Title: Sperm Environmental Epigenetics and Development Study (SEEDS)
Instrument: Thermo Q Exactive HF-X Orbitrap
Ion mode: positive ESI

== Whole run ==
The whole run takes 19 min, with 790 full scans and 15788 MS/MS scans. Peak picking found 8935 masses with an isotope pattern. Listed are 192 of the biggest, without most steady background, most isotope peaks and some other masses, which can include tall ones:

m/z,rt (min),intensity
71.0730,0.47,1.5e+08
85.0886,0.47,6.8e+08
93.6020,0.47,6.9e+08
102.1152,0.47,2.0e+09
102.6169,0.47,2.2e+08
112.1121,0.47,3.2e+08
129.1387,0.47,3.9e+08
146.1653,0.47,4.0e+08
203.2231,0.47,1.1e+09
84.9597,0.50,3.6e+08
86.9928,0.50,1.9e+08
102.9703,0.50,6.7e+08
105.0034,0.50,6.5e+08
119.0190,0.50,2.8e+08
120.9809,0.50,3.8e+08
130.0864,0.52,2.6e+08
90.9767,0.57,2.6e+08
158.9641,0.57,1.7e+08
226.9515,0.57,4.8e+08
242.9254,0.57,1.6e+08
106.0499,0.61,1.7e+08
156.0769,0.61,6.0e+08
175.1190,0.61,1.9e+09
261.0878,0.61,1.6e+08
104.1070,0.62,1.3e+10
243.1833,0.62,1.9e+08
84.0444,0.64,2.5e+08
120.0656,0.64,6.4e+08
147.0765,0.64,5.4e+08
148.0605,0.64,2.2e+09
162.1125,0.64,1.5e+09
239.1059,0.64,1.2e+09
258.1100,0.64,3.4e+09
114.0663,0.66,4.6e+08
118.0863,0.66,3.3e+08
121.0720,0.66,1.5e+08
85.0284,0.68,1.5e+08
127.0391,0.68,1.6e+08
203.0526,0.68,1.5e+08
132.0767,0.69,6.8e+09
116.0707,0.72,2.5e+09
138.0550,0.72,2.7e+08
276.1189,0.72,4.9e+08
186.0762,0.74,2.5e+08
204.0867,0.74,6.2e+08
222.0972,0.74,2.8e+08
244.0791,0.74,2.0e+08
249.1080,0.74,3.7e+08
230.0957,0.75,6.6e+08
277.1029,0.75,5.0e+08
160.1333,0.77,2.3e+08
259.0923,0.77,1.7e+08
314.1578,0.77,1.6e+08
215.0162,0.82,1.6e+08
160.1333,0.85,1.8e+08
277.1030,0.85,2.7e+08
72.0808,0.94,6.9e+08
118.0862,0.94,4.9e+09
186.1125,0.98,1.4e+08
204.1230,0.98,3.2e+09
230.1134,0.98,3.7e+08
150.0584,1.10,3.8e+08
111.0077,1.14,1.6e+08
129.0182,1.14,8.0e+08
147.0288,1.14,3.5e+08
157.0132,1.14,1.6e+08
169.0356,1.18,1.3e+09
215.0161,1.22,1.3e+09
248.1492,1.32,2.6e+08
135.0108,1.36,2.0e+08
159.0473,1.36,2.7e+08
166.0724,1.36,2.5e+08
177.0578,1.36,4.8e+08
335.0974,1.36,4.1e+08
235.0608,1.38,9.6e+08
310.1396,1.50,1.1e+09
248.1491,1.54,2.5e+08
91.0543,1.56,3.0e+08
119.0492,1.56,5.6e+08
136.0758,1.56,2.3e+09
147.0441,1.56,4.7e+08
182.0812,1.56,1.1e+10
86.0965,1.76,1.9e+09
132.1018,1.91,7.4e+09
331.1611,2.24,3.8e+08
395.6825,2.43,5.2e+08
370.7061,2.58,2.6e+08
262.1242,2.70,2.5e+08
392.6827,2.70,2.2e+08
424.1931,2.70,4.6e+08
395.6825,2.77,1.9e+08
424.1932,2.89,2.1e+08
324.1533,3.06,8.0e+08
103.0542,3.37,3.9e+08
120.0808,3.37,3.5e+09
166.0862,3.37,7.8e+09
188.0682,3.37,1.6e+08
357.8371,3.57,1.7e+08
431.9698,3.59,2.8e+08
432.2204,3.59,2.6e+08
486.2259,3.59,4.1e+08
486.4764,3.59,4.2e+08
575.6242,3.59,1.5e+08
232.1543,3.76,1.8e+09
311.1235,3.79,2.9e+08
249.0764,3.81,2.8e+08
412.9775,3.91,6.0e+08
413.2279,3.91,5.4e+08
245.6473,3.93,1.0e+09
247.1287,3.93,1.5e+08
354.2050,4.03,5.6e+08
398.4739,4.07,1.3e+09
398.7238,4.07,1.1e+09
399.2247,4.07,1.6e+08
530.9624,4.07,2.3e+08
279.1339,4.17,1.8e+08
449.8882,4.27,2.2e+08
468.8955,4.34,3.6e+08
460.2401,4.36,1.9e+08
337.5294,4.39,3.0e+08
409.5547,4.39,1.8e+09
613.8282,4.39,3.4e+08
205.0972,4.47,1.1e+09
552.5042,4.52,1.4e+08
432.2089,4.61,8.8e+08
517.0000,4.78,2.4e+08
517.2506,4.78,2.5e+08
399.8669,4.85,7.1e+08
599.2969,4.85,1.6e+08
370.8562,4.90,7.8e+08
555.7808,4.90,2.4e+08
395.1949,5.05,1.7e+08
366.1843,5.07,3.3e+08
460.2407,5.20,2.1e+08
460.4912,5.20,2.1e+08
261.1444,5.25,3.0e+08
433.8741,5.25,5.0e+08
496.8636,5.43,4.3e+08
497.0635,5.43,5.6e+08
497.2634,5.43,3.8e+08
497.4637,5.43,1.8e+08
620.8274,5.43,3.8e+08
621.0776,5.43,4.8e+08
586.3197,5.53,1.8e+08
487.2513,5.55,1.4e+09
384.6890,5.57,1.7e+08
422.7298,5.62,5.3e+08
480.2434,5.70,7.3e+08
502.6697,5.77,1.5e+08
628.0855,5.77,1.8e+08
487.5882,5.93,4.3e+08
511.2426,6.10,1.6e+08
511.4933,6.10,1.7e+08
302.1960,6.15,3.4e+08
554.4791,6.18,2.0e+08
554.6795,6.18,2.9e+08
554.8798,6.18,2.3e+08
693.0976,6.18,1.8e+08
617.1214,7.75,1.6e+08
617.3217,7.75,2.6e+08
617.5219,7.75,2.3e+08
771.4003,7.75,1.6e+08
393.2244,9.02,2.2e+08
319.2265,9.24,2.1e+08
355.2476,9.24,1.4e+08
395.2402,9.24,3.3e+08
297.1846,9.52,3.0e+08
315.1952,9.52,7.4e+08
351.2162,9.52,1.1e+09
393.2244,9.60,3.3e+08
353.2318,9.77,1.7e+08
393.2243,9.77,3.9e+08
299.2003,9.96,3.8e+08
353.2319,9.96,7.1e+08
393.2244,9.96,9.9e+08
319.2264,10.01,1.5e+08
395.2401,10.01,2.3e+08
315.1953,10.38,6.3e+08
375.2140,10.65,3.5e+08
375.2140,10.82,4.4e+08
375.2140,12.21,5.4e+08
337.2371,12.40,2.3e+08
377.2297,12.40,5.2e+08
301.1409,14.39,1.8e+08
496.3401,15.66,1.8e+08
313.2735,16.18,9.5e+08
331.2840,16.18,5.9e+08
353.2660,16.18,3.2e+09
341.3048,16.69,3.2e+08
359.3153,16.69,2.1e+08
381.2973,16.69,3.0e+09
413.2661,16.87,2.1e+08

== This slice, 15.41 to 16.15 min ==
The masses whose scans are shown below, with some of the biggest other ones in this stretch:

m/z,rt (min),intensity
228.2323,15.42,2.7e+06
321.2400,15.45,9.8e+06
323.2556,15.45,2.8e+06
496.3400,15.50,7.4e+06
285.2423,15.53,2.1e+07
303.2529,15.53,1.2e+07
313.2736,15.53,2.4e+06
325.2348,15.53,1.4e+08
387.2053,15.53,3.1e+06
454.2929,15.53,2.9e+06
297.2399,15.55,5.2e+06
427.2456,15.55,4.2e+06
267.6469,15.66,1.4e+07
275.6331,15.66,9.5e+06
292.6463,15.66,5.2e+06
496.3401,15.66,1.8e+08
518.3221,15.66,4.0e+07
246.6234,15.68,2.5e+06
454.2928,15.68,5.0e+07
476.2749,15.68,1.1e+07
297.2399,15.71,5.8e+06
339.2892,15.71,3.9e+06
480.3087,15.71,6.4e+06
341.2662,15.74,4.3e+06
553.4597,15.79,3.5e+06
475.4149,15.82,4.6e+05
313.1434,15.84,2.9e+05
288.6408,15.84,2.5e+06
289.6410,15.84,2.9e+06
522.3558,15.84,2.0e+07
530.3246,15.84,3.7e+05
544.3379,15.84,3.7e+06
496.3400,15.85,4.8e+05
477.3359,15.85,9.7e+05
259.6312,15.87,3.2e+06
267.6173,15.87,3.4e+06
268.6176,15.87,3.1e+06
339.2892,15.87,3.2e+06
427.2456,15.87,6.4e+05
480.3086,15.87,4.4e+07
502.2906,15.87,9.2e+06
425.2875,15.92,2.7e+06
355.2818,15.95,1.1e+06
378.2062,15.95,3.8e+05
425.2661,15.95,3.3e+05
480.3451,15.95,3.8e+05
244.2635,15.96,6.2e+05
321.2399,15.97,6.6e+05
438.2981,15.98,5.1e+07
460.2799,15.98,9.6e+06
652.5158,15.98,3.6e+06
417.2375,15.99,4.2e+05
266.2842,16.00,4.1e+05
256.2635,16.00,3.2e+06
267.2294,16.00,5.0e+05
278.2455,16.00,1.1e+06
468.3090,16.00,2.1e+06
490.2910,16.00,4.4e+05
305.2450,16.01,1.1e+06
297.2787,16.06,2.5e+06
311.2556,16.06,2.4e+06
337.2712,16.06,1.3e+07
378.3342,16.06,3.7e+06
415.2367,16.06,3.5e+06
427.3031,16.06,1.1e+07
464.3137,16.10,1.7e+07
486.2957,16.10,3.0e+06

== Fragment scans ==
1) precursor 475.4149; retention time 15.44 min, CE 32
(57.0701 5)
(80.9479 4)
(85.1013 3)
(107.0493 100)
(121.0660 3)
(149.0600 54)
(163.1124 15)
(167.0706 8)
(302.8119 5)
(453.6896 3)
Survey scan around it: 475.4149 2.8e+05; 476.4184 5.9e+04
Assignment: Likely octadecyl 3-(3-tert-butyl-4-hydroxyphenyl)propanoate, CCCCCCCCCCCCCCCCCCOC(=O)CCc1ccc(O)c(C(C)(C)C)c1 or a close isomer (C31H54O3, [M+H]+). Estimated probability 0.71.
Assigned peaks:
m/z 57.0701 C4H9+
m/z 107.0493 C7H7O+
m/z 149.0600 C9H9O2+
m/z 163.1124 C11H15O+
m/z 167.0706 C9H11O3+

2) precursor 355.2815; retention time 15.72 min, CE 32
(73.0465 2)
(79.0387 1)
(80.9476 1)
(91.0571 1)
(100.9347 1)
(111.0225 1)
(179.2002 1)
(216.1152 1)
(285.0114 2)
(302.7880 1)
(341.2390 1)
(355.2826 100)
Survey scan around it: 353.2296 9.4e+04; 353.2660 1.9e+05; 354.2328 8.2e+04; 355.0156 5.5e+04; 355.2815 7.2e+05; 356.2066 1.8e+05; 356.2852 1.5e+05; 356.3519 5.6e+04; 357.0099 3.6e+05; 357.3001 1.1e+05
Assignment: Likely siloxane background ion. Estimated probability 0.95.

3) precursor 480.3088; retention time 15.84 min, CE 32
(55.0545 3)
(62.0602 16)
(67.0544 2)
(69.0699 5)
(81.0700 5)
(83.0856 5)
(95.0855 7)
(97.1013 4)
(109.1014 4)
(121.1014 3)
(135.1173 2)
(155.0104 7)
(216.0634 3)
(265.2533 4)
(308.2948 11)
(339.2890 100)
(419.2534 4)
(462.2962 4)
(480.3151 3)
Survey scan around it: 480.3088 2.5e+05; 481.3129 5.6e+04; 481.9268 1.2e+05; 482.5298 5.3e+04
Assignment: Fragments are those of a lysophosphatidylethanolamine. Mass fits LPE 18:1, C23H46NO7P, as [M+H]+.
Assigned peaks:
m/z 62.0602 C2H8NO+
m/z 69.0699 C5H9+
m/z 81.0700 C6H9+
m/z 83.0856 C6H11+
m/z 95.0855 C7H11+
m/z 155.0104 C3H8O5P+
m/z 308.2948 C20H38NO+ (loss of C3H9O6P)
m/z 339.2890 C21H39O3+ (loss of C2H8NO4P)

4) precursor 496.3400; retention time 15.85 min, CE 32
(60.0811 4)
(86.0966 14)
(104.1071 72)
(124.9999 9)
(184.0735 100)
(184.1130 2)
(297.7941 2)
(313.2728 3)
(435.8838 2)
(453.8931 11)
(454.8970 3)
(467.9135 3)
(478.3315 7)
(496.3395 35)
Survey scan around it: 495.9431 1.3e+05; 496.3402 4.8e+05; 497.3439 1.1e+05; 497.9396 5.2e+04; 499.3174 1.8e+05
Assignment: LPC 16:0, C24H50NO7P, [M+H]+; lysophosphatidylcholine by its class-specific fragments.
Assigned peaks:
m/z 86.0966 C5H12N+
m/z 104.1071 C5H14NO+
m/z 124.9999 C2H6O4P+
m/z 184.0735 C5H15NO4P+
m/z 496.3395 precursor

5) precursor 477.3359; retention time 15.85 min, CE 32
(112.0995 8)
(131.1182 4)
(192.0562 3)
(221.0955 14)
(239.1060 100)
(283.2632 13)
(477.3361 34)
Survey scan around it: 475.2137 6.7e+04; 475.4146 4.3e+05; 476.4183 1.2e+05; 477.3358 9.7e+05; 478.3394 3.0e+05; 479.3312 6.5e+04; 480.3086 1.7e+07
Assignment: Ion C24H49N2O5S+, likely [M+H]+ of C24H48N2O5S; structure open. Estimated probability 0.96.
Possible structures for C24H48N2O5S [M+H]+ (probability):
CCCCCCCCCCCCCCCC(=O)OCCN1CCN(CCS(=O)(=O)O)CC1 (in silico): 0.23
other: 0.77
Assigned peaks:
m/z 131.1182 C6H15N2O+
m/z 283.2632 C18H35O2+ (loss of C6H14N2O3S)
m/z 477.3361 precursor

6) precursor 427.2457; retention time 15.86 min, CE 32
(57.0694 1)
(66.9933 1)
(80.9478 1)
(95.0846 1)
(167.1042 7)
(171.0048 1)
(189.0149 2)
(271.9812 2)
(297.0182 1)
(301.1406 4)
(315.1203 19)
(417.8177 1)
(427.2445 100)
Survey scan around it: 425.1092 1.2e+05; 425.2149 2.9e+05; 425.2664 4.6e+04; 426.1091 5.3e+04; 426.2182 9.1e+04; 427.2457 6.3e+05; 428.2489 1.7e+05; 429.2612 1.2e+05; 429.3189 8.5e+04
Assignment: Ion C24H36NaO5+, likely [M+Na]+ of C24H36O5; structure open. Estimated probability 0.95.
Possible structures for C24H36O5 [M+Na]+ (probability):
CCCCC(CC)COC(=O)c1ccccc1C(=O)OCC(CC)CCC(C)=O (in silico): 0.08
2-O-octanoyl 1-O-octyl benzene-1,2-dicarboxylate, CCCCCCCCOC(=O)c1ccccc1C(=O)OC(=O)CCCCCCC: 0.05
other: 0.87
Assigned peaks:
m/z 57.0694 C4H9+
m/z 167.1042 C8H16NaO2+
m/z 301.1406 C16H22NaO4+ (loss of C8H14O)
m/z 315.1203 C16H20NaO5+ (loss of C8H16)
m/z 427.2445 precursor

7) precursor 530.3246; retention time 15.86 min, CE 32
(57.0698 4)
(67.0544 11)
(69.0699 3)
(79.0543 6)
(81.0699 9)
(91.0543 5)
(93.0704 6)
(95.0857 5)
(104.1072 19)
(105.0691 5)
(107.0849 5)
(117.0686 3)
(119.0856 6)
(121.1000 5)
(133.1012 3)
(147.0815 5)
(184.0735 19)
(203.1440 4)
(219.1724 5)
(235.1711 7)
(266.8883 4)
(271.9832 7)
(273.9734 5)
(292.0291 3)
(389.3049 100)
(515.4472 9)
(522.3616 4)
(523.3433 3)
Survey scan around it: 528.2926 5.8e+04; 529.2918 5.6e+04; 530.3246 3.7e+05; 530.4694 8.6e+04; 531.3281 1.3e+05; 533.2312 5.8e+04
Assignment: Composition C27H49NO7P+; not identified further. Estimated probability 0.97.
Assigned peaks:
m/z 67.0544 C5H7+
m/z 79.0543 C6H7+
m/z 81.0699 C6H9+
m/z 91.0543 C7H7+
m/z 93.0704 C7H9+
m/z 95.0857 C7H11+
m/z 104.1072 C5H14NO+
m/z 105.0691 C8H9+
m/z 107.0849 C8H11+
m/z 119.0856 C9H11+
m/z 147.0815 C10H11O+
m/z 184.0735 C5H15NO4P+
m/z 203.1440 C14H19O+
m/z 389.3049 C25H41O3+ (loss of C2H8NO4P)

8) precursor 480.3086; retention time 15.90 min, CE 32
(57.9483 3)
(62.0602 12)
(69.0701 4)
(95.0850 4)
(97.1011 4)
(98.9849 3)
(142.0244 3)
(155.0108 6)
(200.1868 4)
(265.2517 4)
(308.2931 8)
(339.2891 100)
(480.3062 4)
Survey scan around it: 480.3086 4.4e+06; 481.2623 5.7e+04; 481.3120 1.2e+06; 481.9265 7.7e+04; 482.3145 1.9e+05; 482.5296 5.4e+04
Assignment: Fragments are those of a lysophosphatidylethanolamine. Mass fits LPE 18:1, C23H46NO7P, as [M+H]+.
Assigned peaks:
m/z 62.0602 C2H8NO+
m/z 69.0701 C5H9+
m/z 97.1011 C7H13+
m/z 155.0108 C3H8O5P+
m/z 339.2891 C21H39O3+ (loss of C2H8NO4P)
m/z 480.3062 precursor

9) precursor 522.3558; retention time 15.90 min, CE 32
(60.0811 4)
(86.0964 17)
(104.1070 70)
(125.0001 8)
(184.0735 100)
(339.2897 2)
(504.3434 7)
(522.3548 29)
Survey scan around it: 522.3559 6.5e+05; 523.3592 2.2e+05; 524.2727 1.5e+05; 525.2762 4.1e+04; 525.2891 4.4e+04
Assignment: Fragments are those of a lysophosphatidylcholine. Mass fits LPC 18:1, C26H52NO7P, as [M+H]+.
Assigned peaks:
m/z 86.0964 C5H12N+
m/z 104.1070 C5H14NO+
m/z 125.0001 C2H6O4P+
m/z 184.0735 C5H15NO4P+
m/z 504.3434 C26H51NO6P+ (loss of H2O)
m/z 522.3548 precursor

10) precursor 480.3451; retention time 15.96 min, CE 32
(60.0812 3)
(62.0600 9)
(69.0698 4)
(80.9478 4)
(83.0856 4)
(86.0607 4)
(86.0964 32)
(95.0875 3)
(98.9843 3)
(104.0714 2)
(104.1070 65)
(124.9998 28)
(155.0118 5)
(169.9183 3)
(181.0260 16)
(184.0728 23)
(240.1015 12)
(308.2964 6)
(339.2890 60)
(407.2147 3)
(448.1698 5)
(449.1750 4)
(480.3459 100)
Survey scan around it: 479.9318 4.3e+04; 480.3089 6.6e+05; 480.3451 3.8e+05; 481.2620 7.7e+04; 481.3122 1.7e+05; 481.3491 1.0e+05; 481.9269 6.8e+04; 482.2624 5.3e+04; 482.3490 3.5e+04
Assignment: C24H50NO6P, [M+H]+: LPC O-16:1 or an isomer (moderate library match).
Assigned peaks:
m/z 83.0856 C6H11+
m/z 86.0964 C5H12N+
m/z 98.9843 H4O4P+
m/z 104.1070 C5H14NO+
m/z 124.9998 C2H6O4P+
m/z 181.0260 C5H10O5P+
m/z 184.0728 C5H15NO4P+
m/z 339.2890 C21H39O3+
m/z 480.3459 precursor

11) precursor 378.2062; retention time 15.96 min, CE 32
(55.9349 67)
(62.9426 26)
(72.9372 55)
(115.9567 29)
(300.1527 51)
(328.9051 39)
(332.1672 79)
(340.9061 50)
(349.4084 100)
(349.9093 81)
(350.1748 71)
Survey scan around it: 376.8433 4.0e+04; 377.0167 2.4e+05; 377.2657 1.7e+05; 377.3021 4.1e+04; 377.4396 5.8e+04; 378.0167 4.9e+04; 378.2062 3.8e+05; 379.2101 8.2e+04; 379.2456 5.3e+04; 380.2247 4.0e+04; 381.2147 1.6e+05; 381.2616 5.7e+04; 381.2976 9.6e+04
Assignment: Reads as iron adduct ion (FeC17H38O5+). A better scan would help confirm this. Estimated probability 0.70.

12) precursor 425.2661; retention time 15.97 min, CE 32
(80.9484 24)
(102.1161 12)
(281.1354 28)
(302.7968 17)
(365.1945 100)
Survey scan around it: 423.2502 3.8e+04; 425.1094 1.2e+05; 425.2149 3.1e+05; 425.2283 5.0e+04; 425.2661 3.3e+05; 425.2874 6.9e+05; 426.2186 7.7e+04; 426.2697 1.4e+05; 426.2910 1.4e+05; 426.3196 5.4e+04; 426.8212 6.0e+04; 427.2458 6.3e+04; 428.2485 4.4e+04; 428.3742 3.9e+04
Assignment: Ion formula probably C25H38NaO4+. This ion alone may not settle the call. The spectrum may be mixed.

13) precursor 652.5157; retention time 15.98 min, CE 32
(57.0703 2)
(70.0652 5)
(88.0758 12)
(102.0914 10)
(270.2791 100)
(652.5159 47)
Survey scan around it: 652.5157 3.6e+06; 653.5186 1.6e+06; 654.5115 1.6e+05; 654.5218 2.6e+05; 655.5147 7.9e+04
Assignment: Formula candidates: C38H70NO7+ 0.72. If right, neutral C38H69NO7, [M+H]+. Assuming C38H70NO7+: fragment formulas: 270.2791 C17H36NO+, 102.0914 C5H12NO+, 88.0758 C4H10NO+, 70.0652 C4H8N+.

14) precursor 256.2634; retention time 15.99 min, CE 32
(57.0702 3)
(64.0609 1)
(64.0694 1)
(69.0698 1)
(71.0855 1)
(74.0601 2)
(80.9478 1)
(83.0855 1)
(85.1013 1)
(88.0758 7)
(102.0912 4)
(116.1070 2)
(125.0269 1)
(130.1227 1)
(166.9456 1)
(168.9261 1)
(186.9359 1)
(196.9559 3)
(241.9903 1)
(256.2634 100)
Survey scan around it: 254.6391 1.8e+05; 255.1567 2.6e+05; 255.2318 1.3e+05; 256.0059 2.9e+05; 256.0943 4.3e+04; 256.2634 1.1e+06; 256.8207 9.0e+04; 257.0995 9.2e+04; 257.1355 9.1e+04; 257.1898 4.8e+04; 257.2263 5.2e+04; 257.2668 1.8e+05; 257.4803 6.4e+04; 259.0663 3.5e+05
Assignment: Likely Palmitamide, CCCCCCCCCCCCCCCC(N)=O or a close isomer (C16H33NO, [M+H]+). Estimated probability 0.84. Likely class: Fatty Acyls.
Assigned peaks:
m/z 57.0702 C4H9+ (loss of C12H25NO)
m/z 69.0698 C5H9+ (loss of C11H25NO)
m/z 71.0855 C5H11+ (loss of C11H23NO)
m/z 74.0601 C3H8NO+ (loss of C13H26)
m/z 83.0855 C6H11+ (loss of C10H23NO)
m/z 85.1013 C6H13+ (loss of C10H21NO)
m/z 88.0758 C4H10NO+ (loss of C12H24)
m/z 102.0912 C5H12NO+ (loss of C11H22)
m/z 116.1070 C6H14NO+ (loss of C10H20)
m/z 130.1227 C7H16NO+ (loss of C9H18)
m/z 256.2634 precursor

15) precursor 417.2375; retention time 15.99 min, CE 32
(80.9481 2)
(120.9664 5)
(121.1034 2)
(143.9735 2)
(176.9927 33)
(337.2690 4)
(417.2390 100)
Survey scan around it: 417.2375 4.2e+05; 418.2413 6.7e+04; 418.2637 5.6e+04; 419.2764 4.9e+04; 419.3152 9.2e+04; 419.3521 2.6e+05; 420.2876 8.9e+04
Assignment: Ion C19H39NaO6P+, likely [M+Na]+ of C19H39O6P; structure open. Estimated probability 0.92.
Possible structures for C19H39O6P [M+Na]+ (probability):
(2-pentadecyl-1,3-dioxolan-4-yl)methyl dihydrogen phosphate, CCCCCCCCCCCCCCCC1OCC(COP(=O)(O)O)O1: 0.45
other: 0.55
Assigned peaks:
m/z 176.9927 C3H7NaO5P+
m/z 417.2390 precursor

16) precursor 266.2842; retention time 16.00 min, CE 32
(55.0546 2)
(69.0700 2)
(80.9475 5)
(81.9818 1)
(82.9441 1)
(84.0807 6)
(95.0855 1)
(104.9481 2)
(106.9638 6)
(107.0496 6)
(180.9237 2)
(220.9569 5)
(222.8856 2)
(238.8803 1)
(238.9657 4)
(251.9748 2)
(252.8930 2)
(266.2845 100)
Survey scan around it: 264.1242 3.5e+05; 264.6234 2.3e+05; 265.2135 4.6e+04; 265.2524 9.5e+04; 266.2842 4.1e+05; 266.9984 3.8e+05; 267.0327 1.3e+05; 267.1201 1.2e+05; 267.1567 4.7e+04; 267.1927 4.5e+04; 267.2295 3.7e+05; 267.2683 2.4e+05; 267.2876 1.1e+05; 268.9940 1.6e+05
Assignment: Ion formula probably C18H36N+. Possibly formed in the source. The spectrum may be mixed.

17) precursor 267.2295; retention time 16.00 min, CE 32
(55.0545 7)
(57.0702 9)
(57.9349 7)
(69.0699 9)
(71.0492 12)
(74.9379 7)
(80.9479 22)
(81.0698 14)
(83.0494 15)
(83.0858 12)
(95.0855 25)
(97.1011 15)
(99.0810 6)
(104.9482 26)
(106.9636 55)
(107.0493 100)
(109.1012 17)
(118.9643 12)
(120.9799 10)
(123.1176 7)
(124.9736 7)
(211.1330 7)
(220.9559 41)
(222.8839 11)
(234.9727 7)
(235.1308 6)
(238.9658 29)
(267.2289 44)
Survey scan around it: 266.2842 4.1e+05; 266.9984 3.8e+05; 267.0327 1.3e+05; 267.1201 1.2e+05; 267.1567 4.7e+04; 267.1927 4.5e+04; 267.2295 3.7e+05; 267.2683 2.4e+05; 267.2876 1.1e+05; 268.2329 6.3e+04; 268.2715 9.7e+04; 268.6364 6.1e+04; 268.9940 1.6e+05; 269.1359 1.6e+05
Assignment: By mass alone: 57.0702 C4H9+, 55.0545 C4H7+. The spectrum may be mixed.

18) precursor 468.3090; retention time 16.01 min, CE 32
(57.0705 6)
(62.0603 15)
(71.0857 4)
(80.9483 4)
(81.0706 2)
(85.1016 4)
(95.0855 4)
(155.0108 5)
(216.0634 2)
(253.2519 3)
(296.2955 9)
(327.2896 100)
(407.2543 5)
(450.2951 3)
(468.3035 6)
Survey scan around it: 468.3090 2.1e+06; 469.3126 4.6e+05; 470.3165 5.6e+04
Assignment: LPE 17:0, C22H46NO7P, [M+H]+; lysophosphatidylethanolamine by its class-specific fragments. Branching and the place of the chain on the backbone are not determined.
Assigned peaks:
m/z 57.0705 C4H9+
m/z 62.0603 C2H8NO+
m/z 71.0857 C5H11+
m/z 85.1016 C6H13+
m/z 155.0108 C3H8O5P+
m/z 296.2955 C19H38NO+ (loss of C3H9O6P)
m/z 327.2896 C20H39O3+ (loss of C2H8NO4P)
m/z 468.3035 precursor

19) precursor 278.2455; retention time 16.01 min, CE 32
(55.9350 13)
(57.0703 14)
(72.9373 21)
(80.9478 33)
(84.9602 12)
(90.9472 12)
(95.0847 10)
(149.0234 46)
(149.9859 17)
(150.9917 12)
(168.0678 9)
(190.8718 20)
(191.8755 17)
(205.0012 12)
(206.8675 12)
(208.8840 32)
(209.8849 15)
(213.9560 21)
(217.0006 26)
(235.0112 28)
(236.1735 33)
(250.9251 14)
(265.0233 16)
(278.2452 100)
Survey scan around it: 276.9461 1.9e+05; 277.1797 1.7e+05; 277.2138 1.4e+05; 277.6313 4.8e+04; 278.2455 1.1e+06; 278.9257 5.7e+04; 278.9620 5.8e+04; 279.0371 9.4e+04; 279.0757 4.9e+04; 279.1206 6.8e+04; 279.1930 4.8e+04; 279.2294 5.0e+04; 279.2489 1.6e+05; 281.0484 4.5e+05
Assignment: Comes out with scan 14, and together they fit one molecule, C16H33NO, as [M+H]+ there and [M+Na]+ here. The ion is then C16H33NNaO+.

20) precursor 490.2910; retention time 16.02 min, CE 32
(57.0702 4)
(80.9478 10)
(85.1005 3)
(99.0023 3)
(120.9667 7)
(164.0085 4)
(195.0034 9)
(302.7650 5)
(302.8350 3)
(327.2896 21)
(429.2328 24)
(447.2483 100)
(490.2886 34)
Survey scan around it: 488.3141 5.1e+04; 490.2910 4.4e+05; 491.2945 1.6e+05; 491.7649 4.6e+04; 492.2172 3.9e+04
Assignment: Comes out with scan 18, and together they fit one molecule, C22H46NO7P, as [M+H]+ there and [M+Na]+ here. A weak lead: LPE 17:0, C22H46NO7P, [M+Na]+. Estimated probability 0.95.
Assigned peaks:
m/z 57.0702 C4H9+
m/z 164.0085 C2H8NNaO4P+
m/z 195.0034 C3H9NaO6P+
m/z 327.2896 C20H39O3+ (loss of C2H7NNaO4P)
m/z 447.2483 C20H41NaO7P+ (loss of C2H5N)
m/z 490.2886 precursor

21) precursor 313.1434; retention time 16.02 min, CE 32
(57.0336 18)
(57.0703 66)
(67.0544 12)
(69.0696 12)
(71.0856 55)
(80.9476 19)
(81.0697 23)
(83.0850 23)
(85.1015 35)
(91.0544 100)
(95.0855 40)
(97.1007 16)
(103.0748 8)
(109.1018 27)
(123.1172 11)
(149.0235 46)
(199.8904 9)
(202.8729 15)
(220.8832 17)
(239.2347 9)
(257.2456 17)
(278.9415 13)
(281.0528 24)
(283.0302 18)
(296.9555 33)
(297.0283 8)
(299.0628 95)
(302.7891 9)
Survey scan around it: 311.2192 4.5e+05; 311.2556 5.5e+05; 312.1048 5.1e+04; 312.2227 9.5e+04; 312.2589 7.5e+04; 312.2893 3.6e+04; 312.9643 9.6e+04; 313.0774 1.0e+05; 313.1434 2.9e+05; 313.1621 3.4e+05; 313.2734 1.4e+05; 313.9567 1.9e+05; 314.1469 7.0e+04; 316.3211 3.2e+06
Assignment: By mass alone: 123.1172 C9H15+, 109.1018 C8H13+, 97.1007 C7H13+, 95.0855 C7H11+, 91.0544 C7H7+, 85.1015 C6H13+, 81.0697 C6H9+, 71.0856 C5H11+, 69.0696 C5H9+, 67.0544 C5H7+, 57.0703 C4H9+, 57.0336 C3H5O+. The spectrum may be mixed.

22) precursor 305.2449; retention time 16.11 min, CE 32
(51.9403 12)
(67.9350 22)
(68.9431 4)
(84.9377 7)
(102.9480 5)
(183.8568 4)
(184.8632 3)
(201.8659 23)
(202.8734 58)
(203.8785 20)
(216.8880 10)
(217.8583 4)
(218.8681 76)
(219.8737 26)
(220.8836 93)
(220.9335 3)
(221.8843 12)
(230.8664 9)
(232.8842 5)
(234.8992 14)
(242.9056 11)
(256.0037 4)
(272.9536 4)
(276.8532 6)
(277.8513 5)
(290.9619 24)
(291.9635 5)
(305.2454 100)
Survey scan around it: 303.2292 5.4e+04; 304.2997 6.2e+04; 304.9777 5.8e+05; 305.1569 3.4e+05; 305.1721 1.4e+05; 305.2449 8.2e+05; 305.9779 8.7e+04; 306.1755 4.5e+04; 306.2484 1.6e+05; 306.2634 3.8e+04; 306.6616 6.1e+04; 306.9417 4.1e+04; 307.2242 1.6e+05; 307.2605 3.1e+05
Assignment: Composition C18H34NaO2+; not identified further. This ion alone may not settle the call. Much of the strong signal is not assigned to this ion. The spectrum may be mixed.

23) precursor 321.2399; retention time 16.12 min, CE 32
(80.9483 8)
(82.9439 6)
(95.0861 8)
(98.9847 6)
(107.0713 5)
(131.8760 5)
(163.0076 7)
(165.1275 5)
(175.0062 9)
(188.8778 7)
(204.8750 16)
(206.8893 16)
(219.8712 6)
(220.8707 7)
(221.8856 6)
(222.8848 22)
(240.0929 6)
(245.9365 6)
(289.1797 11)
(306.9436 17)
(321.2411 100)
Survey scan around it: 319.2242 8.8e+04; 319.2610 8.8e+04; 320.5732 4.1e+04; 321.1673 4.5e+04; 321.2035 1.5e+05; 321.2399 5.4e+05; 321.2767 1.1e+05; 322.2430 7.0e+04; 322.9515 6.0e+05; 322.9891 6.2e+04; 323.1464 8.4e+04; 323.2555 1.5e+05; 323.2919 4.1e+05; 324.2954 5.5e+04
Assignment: Composition C18H34NaO3+; not identified further. This ion alone may not settle the call.

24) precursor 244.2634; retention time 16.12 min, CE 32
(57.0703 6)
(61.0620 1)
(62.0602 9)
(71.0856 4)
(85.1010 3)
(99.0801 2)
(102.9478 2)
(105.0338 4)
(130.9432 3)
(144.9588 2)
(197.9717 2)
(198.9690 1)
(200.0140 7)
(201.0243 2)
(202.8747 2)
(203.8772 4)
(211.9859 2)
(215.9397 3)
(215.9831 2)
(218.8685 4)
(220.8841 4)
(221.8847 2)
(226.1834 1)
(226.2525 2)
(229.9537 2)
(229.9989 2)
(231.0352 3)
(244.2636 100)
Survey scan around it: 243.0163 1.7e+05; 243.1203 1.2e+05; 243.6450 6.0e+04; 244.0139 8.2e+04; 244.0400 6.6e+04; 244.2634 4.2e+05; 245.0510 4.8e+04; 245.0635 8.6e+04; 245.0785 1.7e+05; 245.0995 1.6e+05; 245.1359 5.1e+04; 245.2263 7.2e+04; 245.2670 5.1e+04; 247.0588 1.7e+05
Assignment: Ion C15H34NO+, likely [M+H]+ of C15H33NO; structure open.

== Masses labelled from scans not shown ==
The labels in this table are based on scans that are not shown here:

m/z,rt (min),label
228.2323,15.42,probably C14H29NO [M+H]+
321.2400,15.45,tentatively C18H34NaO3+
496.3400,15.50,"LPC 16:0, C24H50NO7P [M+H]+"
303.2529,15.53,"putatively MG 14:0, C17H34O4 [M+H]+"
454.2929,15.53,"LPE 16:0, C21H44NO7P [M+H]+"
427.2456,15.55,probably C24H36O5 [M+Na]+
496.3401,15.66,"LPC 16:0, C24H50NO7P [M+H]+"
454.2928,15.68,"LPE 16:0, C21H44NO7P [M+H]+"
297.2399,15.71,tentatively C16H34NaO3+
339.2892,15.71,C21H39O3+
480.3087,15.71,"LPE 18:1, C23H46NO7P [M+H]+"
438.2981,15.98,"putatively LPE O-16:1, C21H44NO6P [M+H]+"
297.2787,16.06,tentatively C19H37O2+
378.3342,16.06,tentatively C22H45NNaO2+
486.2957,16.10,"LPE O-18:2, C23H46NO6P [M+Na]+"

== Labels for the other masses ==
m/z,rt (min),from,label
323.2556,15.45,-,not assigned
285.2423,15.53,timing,probably [M+H-H2O]+ of the molecule that gives 303.2529 (putatively MG 14:0)
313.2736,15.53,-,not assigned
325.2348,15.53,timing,probably [M+Na]+ of the molecule that gives 303.2529 (putatively MG 14:0)
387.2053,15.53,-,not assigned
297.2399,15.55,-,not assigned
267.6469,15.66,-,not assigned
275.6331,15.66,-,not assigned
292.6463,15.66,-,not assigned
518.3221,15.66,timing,probably [M+Na]+ of the molecule that gives 496.3401 (LPC 16:0)
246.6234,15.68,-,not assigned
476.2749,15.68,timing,probably [M+Na]+ of the molecule that gives 454.2928 (LPE 16:0)
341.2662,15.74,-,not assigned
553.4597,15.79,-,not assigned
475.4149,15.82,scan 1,"likely octadecyl 3-(3-tert-butyl-4-hydroxyphenyl)propanoate or an isomer, C31H54O3 [M+H]+, usually a lab contaminant"
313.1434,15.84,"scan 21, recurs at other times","not assigned (perhaps background, or a peak's tail)"
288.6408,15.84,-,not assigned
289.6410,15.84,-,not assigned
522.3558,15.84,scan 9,"LPC 18:1, C26H52NO7P [M+H]+"
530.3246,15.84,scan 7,C27H49NO7P+
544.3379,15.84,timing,probably [M+Na]+ of the molecule that gives 522.3558 (LPC 18:1)
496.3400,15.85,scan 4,"LPC 16:0, C24H50NO7P [M+H]+"
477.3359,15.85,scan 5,probably C24H48N2O5S [M+H]+
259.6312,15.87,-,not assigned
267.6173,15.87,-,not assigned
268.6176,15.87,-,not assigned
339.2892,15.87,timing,probably an in-source fragment of the molecule that gives 480.3086 (LPE 18:1)
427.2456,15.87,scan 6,probably C24H36O5 [M+Na]+
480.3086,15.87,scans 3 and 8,"LPE 18:1, C23H46NO7P [M+H]+"
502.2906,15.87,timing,probably [M+Na]+ of the molecule that gives 480.3086 (LPE 18:1)
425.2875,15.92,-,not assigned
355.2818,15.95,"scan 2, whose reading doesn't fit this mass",not assigned
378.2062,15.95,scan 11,probably an iron adduct ion
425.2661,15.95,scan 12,tentatively C25H38NaO4+ (the spectrum may be mixed)
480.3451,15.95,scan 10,"tentatively LPC O-16:1 or an isomer, C24H50NO6P [M+H]+"
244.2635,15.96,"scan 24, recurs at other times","probably C15H33NO [M+H]+ (perhaps background, or a peak's tail)"
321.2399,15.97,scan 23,probably C18H34NaO3+
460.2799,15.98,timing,probably [M+Na]+ of the molecule that gives 438.2981 (putatively LPE O-16:1)
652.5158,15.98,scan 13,not assigned
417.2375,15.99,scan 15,probably C19H39O6P [M+Na]+
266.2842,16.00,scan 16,tentatively C18H36N+ (the spectrum may be mixed)
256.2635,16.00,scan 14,"likely Palmitamide or an isomer, C16H33NO [M+H]+, usually a lab contaminant"
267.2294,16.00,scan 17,not assigned
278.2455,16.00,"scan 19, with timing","probably [M+Na]+ of the molecule that gives 256.2635 (likely Palmitamide or an isomer), usually a lab contaminant"
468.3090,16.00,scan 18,"LPE 17:0, C22H46NO7P [M+H]+"
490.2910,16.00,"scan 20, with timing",probably [M+Na]+ of the molecule that gives 468.3090 (LPE 17:0)
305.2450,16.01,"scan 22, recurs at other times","probably C18H34NaO2+ (the spectrum may be mixed) (perhaps background, or a peak's tail)"
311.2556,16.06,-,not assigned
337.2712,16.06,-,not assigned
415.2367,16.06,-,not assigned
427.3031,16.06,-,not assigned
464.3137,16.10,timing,probably [M+H]+ of the molecule that gives 486.2957 (LPE O-18:2)

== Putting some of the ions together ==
- At 15.53 min, 3 masses probably come from one molecule, putatively MG 14:0 (C17H34O4): 303.2529 [M+H]+, 325.2348 [M+Na]+ and 285.2423 [M+H-H2O]+.
- At 15.66 min, 2 masses probably come from one molecule, LPC 16:0 (C24H50NO7P): 496.3401 [M+H]+ and 518.3221 [M+Na]+.
- At 15.68 min, 2 masses probably come from one molecule, LPE 16:0 (C21H44NO7P): 454.2928 [M+H]+ and 476.2749 [M+Na]+.
- At 15.84 min, 2 masses probably come from one molecule, LPC 18:1 (C26H52NO7P): 522.3558 [M+H]+ and 544.3379 [M+Na]+.
- At 15.87 min, 3 masses probably come from one molecule, LPE 18:1 (C23H46NO7P): 480.3086 [M+H]+, 502.2906 [M+Na]+ and 339.2892 fragment.
- At 15.98 min, 2 masses probably come from one molecule, putatively LPE O-16:1 (C21H44NO6P): 438.2981 [M+H]+ and 460.2799 [M+Na]+.
- At 16.00 min, 2 masses probably come from one molecule, likely Palmitamide or an isomer (C16H33NO), usually a lab contaminant: 256.2635 [M+H]+ and 278.2455 [M+Na]+.
- At 16.00 min, 2 masses probably come from one molecule, LPE 17:0 (C22H46NO7P): 468.3090 [M+H]+ and 490.2910 [M+Na]+.
- At 16.10 min, 2 masses probably come from one molecule, LPE O-18:2 (C23H46NO6P): 486.2957 [M+Na]+ and 464.3137 [M+H]+.